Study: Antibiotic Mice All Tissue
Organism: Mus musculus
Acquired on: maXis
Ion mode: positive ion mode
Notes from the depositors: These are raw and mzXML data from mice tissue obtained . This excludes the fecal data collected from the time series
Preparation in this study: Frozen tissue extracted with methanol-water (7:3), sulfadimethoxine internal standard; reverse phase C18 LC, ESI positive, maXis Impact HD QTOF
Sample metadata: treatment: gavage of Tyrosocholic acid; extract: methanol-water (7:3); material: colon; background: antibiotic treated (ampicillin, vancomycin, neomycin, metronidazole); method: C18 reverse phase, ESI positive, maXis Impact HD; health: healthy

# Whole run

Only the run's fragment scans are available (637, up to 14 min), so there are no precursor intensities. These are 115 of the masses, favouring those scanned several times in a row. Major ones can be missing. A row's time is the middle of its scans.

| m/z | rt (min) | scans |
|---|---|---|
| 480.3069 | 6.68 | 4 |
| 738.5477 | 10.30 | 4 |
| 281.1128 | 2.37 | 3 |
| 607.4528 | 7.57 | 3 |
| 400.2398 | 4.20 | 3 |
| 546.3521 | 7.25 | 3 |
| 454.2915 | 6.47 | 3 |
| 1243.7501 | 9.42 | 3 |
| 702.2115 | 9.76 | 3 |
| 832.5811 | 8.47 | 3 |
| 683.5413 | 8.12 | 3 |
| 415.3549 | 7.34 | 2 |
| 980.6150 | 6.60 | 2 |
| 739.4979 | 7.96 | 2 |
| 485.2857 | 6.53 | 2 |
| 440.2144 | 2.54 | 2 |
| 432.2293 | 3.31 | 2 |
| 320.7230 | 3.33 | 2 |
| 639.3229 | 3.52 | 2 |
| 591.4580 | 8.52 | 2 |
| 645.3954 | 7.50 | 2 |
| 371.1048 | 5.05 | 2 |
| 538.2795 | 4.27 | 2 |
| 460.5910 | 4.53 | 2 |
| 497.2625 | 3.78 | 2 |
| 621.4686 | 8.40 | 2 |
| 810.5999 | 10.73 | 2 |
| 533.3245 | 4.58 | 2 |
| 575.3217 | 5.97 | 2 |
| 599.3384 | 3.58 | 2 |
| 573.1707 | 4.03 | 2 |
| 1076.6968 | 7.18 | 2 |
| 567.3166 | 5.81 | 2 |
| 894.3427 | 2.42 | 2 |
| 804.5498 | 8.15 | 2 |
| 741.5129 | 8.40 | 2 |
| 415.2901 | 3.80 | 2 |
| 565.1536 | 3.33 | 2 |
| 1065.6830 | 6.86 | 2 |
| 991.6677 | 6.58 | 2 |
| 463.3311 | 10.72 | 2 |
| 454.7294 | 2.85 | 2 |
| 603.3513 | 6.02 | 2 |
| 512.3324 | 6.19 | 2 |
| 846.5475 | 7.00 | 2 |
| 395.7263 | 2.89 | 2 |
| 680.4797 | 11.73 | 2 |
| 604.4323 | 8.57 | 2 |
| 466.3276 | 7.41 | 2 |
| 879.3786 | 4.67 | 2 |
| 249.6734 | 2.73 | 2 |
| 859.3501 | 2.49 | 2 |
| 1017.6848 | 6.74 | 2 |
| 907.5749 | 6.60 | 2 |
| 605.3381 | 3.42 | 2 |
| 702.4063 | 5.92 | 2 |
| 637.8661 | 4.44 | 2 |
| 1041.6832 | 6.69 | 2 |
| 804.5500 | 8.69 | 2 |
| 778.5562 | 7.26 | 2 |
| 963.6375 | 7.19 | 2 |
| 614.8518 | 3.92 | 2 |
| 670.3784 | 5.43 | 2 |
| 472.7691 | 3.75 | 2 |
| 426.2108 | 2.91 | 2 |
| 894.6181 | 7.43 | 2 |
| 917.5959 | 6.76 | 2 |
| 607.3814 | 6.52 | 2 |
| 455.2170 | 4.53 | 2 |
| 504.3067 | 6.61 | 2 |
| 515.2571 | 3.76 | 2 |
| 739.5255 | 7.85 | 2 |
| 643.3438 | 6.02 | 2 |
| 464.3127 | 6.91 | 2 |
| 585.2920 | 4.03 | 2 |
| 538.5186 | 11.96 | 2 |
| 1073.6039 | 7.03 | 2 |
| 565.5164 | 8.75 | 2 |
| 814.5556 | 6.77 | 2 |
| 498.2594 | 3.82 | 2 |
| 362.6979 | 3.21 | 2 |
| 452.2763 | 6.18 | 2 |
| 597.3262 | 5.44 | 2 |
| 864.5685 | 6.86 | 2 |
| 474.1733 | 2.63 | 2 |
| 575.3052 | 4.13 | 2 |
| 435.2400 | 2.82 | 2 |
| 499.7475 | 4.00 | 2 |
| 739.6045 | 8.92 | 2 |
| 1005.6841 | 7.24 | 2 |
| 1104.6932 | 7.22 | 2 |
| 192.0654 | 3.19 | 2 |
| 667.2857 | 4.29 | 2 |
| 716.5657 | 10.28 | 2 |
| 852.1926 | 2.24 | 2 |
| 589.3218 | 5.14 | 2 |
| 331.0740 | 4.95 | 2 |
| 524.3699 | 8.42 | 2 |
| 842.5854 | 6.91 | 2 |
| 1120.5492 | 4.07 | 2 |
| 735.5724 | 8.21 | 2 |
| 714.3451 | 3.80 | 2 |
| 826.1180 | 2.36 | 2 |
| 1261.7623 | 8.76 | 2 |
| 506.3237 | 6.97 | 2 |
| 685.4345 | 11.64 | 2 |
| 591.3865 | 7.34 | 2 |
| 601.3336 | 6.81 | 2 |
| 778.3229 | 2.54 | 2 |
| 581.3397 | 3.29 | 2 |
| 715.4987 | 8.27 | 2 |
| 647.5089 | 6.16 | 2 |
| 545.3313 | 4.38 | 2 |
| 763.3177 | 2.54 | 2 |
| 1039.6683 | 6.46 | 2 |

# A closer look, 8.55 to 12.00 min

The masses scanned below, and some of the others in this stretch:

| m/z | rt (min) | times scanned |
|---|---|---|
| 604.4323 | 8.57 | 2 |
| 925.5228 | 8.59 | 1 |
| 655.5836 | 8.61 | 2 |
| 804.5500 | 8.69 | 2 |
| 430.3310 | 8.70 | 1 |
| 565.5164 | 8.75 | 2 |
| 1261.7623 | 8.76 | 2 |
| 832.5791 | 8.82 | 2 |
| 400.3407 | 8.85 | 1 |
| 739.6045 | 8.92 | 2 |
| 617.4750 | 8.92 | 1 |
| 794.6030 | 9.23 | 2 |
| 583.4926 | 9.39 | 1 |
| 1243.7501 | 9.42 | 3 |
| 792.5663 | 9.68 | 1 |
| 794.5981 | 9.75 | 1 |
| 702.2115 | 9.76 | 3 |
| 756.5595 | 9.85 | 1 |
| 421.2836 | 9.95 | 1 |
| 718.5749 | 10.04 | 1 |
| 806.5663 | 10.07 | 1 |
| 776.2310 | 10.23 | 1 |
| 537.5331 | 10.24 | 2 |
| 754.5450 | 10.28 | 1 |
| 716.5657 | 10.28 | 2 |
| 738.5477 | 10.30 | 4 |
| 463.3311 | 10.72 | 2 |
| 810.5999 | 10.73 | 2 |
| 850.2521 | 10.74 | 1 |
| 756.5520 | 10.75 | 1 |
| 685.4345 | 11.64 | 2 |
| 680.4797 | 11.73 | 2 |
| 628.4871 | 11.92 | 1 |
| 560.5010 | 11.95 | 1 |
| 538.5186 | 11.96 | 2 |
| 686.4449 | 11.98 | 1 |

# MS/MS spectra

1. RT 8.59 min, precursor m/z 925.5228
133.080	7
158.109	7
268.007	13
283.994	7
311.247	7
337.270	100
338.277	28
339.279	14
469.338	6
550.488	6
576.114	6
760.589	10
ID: Best ion formula, uncertain: C45H83O15P2+. This scan alone may not settle the call. Much of the strong signal is not assigned to this ion.

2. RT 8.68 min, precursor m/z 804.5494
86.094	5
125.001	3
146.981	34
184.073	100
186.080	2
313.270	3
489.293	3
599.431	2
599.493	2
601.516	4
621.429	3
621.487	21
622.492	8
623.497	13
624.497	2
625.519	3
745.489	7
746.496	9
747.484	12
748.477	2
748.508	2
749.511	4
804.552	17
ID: Likely the lipid PC 38:7 (C46H78NO8P, [M+H]+). This scan alone may not settle the call.

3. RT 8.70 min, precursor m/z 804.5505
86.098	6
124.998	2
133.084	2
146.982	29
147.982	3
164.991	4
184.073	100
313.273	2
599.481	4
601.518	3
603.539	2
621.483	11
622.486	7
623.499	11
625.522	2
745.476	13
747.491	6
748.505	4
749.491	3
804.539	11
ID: Lipid PC 38:7 (C46H78NO8P, [M+H]+); chains and positions are not fixed.

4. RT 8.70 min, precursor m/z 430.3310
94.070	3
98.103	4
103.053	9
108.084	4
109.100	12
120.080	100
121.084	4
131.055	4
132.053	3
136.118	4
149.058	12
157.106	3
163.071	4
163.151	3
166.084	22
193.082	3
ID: Low-mass fragments fit 120.080 C8H10N+, 109.100 C8H13+, 103.053 C8H7+. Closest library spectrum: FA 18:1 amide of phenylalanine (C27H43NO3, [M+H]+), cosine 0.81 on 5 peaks; too weak to name it.

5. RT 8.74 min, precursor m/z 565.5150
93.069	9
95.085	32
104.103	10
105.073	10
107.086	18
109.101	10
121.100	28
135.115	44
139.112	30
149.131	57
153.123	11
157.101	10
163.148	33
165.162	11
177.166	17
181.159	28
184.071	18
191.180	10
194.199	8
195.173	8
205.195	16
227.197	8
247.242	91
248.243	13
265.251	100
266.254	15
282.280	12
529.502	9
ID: The ion is C36H69O4+. Class: Fatty Acyls.

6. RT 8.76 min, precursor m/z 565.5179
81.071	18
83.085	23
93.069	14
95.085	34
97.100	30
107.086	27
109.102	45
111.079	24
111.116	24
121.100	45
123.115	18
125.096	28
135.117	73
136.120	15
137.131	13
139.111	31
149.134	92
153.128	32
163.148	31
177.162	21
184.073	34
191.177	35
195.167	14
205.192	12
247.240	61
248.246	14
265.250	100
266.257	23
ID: Low-mass fragments fit 163.148 C12H19+, 139.111 C9H15O+, 135.117 C10H15+, 121.100 C9H13+, 95.085 C7H11+.

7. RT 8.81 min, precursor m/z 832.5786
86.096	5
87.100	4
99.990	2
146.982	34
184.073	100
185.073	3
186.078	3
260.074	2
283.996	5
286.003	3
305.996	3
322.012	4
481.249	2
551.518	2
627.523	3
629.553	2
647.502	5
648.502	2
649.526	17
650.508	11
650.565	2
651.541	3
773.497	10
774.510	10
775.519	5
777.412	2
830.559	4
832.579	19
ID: Best ion formula, uncertain: C46H84NNaO8P+. Class: Glycerophospholipids.

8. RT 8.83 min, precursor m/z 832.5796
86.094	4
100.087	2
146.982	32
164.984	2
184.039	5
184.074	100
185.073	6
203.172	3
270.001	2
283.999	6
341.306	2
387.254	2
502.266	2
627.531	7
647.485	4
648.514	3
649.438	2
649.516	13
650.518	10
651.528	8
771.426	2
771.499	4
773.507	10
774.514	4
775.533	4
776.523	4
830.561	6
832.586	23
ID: Precursor loses C3H9N to 773.507. Best ion formula, uncertain: C46H84NNaO8P+.

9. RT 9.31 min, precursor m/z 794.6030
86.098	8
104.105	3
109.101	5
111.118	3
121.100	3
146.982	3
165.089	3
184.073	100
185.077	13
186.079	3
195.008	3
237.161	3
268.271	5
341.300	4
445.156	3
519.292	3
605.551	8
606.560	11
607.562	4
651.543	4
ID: Best ion formula, uncertain: C46H85NO7P+. The call may need more than this one scan.

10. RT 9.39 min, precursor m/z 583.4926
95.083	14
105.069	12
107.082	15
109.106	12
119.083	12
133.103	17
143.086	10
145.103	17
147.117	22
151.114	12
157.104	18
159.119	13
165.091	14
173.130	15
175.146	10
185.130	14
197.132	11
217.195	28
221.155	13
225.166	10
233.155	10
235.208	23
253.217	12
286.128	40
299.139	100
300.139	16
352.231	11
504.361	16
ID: Best ion formula, uncertain: C35H67O6+. This ion alone may not settle the call. Much of the strong signal is not assigned to this ion.

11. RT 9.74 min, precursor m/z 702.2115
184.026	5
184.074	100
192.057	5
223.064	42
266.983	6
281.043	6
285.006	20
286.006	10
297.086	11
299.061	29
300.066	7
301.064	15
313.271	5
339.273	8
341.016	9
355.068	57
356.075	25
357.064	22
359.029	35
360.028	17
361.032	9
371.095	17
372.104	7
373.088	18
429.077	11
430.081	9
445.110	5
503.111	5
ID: Likely siloxane background ion.

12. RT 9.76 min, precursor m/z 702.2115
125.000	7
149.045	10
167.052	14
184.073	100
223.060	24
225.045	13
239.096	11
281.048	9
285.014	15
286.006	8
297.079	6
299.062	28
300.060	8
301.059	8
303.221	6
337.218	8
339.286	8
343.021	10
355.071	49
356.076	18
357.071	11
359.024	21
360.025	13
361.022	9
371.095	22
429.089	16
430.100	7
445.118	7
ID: Likely siloxane background ion.

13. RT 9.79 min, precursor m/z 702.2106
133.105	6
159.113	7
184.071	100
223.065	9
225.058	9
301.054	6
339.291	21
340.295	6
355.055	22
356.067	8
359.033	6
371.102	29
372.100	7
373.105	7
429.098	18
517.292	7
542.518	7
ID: Likely siloxane background ion. This scan alone may not settle the call.

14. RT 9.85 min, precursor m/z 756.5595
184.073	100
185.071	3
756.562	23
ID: Tentatively the lipid SM 36:5;O3 (C41H75N2O7P, [M+NH4]+). This scan alone may not settle the call.

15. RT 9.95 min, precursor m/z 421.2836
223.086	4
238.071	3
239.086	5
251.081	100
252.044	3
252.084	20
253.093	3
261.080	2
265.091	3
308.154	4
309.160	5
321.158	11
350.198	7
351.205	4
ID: Likely formula C27H36N2O2 ([M+H]+, ion C27H37N2O2+). This scan alone may not settle the call.
Candidates for C27H36N2O2 [M+H]+, with the chance of each:
- 1-(2-ethylhexylamino)-4-(pentylamino)anthracene-9,10-dione, CCCCCNc1ccc(NCC(CC)CCCC)c2c1C(=O)c1ccccc1C2=O (0.09)
- CCCCCCCCNc1ccc(NCCCCC)c2c1C(=O)c1ccccc1C2=O (in silico) (0.07)
- not listed (0.84)

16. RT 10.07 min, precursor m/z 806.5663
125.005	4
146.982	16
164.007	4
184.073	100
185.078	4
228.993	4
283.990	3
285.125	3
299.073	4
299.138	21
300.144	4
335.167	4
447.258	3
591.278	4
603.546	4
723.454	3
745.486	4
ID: Lipid PC 38:6 (C46H80NO8P, [M+H]+); chains and positions are not fixed. This scan alone may not settle the call.

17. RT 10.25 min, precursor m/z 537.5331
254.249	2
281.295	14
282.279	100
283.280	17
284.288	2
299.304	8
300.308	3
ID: Tentatively N-[2-(hexadecanoylamino)ethyl]hexadecanamide, CCCCCCCCCCCCCCCC(=O)NCCNC(=O)CCCCCCCCCCCCCCC or a related isomer (C34H68N2O2, [M+H]+). Class: Fatty Acyls.

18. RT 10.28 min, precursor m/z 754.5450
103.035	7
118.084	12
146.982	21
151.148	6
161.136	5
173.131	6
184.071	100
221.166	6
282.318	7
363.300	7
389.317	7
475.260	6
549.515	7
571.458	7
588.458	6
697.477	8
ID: Best ion formula, uncertain: C41H77N3O7P+. This scan alone may not settle the call.

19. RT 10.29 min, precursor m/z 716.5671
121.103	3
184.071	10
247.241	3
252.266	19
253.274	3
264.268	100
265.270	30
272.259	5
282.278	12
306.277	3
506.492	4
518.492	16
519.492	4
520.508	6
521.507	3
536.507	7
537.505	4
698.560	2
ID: Likely the lipid HexCer 34:1;O3 (C40H77NO9, [M+H]+).

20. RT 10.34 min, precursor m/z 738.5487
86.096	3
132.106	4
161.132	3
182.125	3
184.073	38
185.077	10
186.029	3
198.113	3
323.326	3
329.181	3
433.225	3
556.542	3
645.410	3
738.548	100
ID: Appears at about the same time as scan 19, and together they fit one molecule, C40H77NO9, as [M+H]+ there and [M+Na]+ here. Without that clue: Low-mass fragments fit 161.132 C12H17+, 86.096 C5H12N+.

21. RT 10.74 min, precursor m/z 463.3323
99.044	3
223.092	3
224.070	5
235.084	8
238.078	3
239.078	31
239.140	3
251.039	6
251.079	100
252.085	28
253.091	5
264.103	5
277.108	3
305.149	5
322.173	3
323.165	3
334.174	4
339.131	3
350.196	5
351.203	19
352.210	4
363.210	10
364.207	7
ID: Likely formula C30H42N2O2 ([M+H]+, ion C30H43N2O2+). Class: Anthracenes. This scan alone may not settle the call.
Candidates for C30H42N2O2 [M+H]+, with the chance of each:
- 1,4-bis(2-ethylhexylamino)anthracene-9,10-dione, CCCCC(CC)CNc1ccc(NCC(CC)CCCC)c2c1C(=O)c1ccccc1C2=O (0.15)
- 1,4-bis(octylamino)anthracene-9,10-dione, CCCCCCCCNc1ccc(NCCCCCCCC)c2c1C(=O)c1ccccc1C2=O (0.12)
- not listed (0.73)

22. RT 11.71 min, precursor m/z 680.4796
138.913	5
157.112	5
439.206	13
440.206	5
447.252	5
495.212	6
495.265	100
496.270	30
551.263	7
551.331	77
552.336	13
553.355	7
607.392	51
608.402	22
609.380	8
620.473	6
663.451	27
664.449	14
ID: Precursor loses NH3 to 663.451. [M+NH4]+ of C42H63O4P, probably Tris(2,4-di-tert-butylphenyl)phosphate, CC(C)(C)c1ccc(OP(=O)(Oc2ccc(C(C)(C)C)cc2C(C)(C)C)Oc2ccc(C(C)(C)C)cc2C(C)(C)C)c(C(C)(C)C)c1.

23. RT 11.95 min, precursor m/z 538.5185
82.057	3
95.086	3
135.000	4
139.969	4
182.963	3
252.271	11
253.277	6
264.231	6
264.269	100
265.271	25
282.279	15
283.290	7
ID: Level 3: Cer 18:1;O2/16:0 | C34H67NO3 | [M+H]+.

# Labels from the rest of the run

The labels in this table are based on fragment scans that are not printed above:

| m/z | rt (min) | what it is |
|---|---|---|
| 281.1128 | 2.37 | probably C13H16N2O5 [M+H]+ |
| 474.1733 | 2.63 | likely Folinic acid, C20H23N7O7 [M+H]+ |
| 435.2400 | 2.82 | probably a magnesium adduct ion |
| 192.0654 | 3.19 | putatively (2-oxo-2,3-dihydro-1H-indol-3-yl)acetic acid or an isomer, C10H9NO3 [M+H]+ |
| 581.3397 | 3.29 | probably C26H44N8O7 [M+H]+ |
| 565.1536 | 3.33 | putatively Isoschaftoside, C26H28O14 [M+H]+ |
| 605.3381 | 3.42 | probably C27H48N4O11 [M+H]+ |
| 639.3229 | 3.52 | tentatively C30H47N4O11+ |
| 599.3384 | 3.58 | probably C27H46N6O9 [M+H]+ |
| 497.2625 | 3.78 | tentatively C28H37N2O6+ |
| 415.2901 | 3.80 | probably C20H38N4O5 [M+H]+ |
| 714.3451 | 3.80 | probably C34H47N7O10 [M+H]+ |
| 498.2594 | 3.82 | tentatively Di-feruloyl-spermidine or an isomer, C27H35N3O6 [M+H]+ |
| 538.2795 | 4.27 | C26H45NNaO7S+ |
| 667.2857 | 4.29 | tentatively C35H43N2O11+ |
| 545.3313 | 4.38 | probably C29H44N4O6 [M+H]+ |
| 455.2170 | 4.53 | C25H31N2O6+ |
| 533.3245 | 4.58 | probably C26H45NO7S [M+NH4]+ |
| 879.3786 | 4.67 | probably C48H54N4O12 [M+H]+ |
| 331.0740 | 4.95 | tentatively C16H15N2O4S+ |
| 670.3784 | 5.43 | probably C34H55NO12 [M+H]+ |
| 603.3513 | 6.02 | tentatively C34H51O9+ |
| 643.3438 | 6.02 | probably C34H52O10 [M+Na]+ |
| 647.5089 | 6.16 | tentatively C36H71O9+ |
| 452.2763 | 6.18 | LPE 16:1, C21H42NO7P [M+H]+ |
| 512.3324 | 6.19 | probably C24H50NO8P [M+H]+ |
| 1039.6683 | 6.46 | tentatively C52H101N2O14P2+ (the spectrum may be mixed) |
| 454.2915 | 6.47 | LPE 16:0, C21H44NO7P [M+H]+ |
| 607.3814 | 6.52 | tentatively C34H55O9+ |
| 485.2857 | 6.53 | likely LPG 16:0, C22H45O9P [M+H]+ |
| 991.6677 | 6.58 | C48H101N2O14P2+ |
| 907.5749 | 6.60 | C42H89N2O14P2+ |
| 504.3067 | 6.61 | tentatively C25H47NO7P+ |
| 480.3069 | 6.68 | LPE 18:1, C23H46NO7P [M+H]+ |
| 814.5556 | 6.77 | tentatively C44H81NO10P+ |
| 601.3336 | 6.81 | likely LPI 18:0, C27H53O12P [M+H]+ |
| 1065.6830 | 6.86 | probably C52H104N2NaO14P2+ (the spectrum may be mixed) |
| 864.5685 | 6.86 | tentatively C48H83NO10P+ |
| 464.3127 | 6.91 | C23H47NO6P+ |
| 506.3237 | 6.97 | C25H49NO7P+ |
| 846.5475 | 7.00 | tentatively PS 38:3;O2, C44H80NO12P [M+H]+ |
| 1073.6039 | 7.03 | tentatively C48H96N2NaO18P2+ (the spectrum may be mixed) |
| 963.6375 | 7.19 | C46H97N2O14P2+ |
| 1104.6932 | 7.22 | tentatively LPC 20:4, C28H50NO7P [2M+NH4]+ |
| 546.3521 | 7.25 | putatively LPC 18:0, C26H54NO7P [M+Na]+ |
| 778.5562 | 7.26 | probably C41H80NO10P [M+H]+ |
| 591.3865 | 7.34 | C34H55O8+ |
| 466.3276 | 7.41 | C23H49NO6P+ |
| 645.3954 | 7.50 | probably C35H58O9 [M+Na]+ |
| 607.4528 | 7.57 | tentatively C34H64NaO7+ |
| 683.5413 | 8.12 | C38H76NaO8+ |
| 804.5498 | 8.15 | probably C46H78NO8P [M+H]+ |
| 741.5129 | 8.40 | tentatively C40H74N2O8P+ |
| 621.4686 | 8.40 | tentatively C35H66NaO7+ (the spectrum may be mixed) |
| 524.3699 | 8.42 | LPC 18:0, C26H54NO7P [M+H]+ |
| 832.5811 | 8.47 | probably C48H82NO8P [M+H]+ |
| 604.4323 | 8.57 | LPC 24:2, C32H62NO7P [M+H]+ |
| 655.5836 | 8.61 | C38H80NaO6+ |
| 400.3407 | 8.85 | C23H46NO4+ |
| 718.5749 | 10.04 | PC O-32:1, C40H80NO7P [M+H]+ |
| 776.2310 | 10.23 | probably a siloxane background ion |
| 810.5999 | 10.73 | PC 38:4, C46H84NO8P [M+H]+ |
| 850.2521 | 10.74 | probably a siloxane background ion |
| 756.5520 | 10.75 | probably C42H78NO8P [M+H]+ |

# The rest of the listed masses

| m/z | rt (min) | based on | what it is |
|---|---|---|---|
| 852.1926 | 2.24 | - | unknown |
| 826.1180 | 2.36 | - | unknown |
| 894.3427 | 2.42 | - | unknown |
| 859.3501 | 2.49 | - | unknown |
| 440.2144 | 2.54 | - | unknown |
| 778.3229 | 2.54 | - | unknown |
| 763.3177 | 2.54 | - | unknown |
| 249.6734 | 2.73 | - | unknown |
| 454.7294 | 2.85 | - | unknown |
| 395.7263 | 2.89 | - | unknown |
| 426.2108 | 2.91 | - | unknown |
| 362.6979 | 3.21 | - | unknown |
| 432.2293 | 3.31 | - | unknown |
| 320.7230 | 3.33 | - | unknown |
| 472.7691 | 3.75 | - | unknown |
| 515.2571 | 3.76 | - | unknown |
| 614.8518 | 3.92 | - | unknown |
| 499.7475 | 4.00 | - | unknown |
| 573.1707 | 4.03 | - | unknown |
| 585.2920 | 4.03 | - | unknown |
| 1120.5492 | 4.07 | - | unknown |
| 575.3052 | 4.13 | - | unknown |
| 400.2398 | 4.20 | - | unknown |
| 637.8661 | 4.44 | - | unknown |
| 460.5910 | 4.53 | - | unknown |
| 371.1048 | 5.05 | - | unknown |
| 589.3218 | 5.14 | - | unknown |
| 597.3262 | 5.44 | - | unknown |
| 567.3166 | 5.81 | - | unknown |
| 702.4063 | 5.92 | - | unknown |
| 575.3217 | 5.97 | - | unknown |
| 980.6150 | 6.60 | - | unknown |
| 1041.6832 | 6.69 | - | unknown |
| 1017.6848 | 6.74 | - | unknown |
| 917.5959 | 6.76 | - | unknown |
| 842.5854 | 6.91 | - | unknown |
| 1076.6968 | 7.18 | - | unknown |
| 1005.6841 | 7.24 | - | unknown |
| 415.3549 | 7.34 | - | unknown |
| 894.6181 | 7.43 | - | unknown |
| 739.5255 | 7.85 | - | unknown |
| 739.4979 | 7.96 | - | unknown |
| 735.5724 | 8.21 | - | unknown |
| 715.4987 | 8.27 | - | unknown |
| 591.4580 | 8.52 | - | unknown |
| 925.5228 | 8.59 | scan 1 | tentatively C45H83O15P2+ (the spectrum may be mixed) |
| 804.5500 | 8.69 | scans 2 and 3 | likely PC 38:7, C46H78NO8P [M+H]+ |
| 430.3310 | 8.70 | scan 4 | unknown |
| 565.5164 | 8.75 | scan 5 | C36H69O4+ |
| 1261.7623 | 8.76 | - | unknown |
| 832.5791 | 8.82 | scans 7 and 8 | tentatively C46H84NNaO8P+ |
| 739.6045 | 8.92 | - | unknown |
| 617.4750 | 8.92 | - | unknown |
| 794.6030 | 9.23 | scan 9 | tentatively C46H85NO7P+ |
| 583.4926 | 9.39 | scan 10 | tentatively C35H67O6+ (the spectrum may be mixed) |
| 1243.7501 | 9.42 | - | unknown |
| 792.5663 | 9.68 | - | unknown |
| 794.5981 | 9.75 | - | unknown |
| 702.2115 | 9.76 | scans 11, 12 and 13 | probably a siloxane background ion |
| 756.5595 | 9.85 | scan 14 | tentatively SM 36:5;O3, C41H75N2O7P [M+NH4]+ |
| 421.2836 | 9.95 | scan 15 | probably C27H36N2O2 [M+H]+ |
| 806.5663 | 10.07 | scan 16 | likely PC 38:6, C46H80NO8P [M+H]+ |
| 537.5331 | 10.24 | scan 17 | tentatively N-[2-(hexadecanoylamino)ethyl]hexadecanamide or an isomer, C34H68N2O2 [M+H]+, usually a lab contaminant |
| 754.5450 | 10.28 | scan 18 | tentatively C41H77N3O7P+ |
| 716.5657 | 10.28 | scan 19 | likely HexCer 34:1;O3, C40H77NO9 [M+H]+ |
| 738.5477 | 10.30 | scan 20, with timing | probably [M+Na]+ of the molecule that gives 716.5657 (likely HexCer 34:1;O3) |
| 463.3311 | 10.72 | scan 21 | probably C30H42N2O2 [M+H]+ |
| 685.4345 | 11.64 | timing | probably [M+Na]+ of the molecule that gives 680.4797 (likely Tris(2,4-di-tert-butylphenyl)phosphate), usually a lab contaminant |
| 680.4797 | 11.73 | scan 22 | likely Tris(2,4-di-tert-butylphenyl)phosphate, C42H63O4P [M+NH4]+, usually a lab contaminant |
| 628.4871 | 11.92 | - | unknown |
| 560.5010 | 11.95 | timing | probably [M+Na]+ of the molecule that gives 538.5186 (Cer 18:1;O2/16:0) |
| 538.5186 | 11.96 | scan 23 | Cer 18:1;O2/16:0, C34H67NO3 [M+H]+ |
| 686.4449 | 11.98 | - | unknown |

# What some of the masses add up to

- At 10.28 min, 2 masses probably come from one molecule, likely HexCer 34:1;O3 (C40H77NO9): 716.5657 [M+H]+ and 738.5477 [M+Na]+.
- At 11.73 min, 2 masses probably come from one molecule, likely Tris(2,4-di-tert-butylphenyl)phosphate (C42H63O4P), usually a lab contaminant: 680.4797 [M+NH4]+ and 685.4345 [M+Na]+.
- At 11.96 min, 2 masses probably come from one molecule, Cer 18:1;O2/16:0 (C34H67NO3): 538.5186 [M+H]+ and 560.5010 [M+Na]+.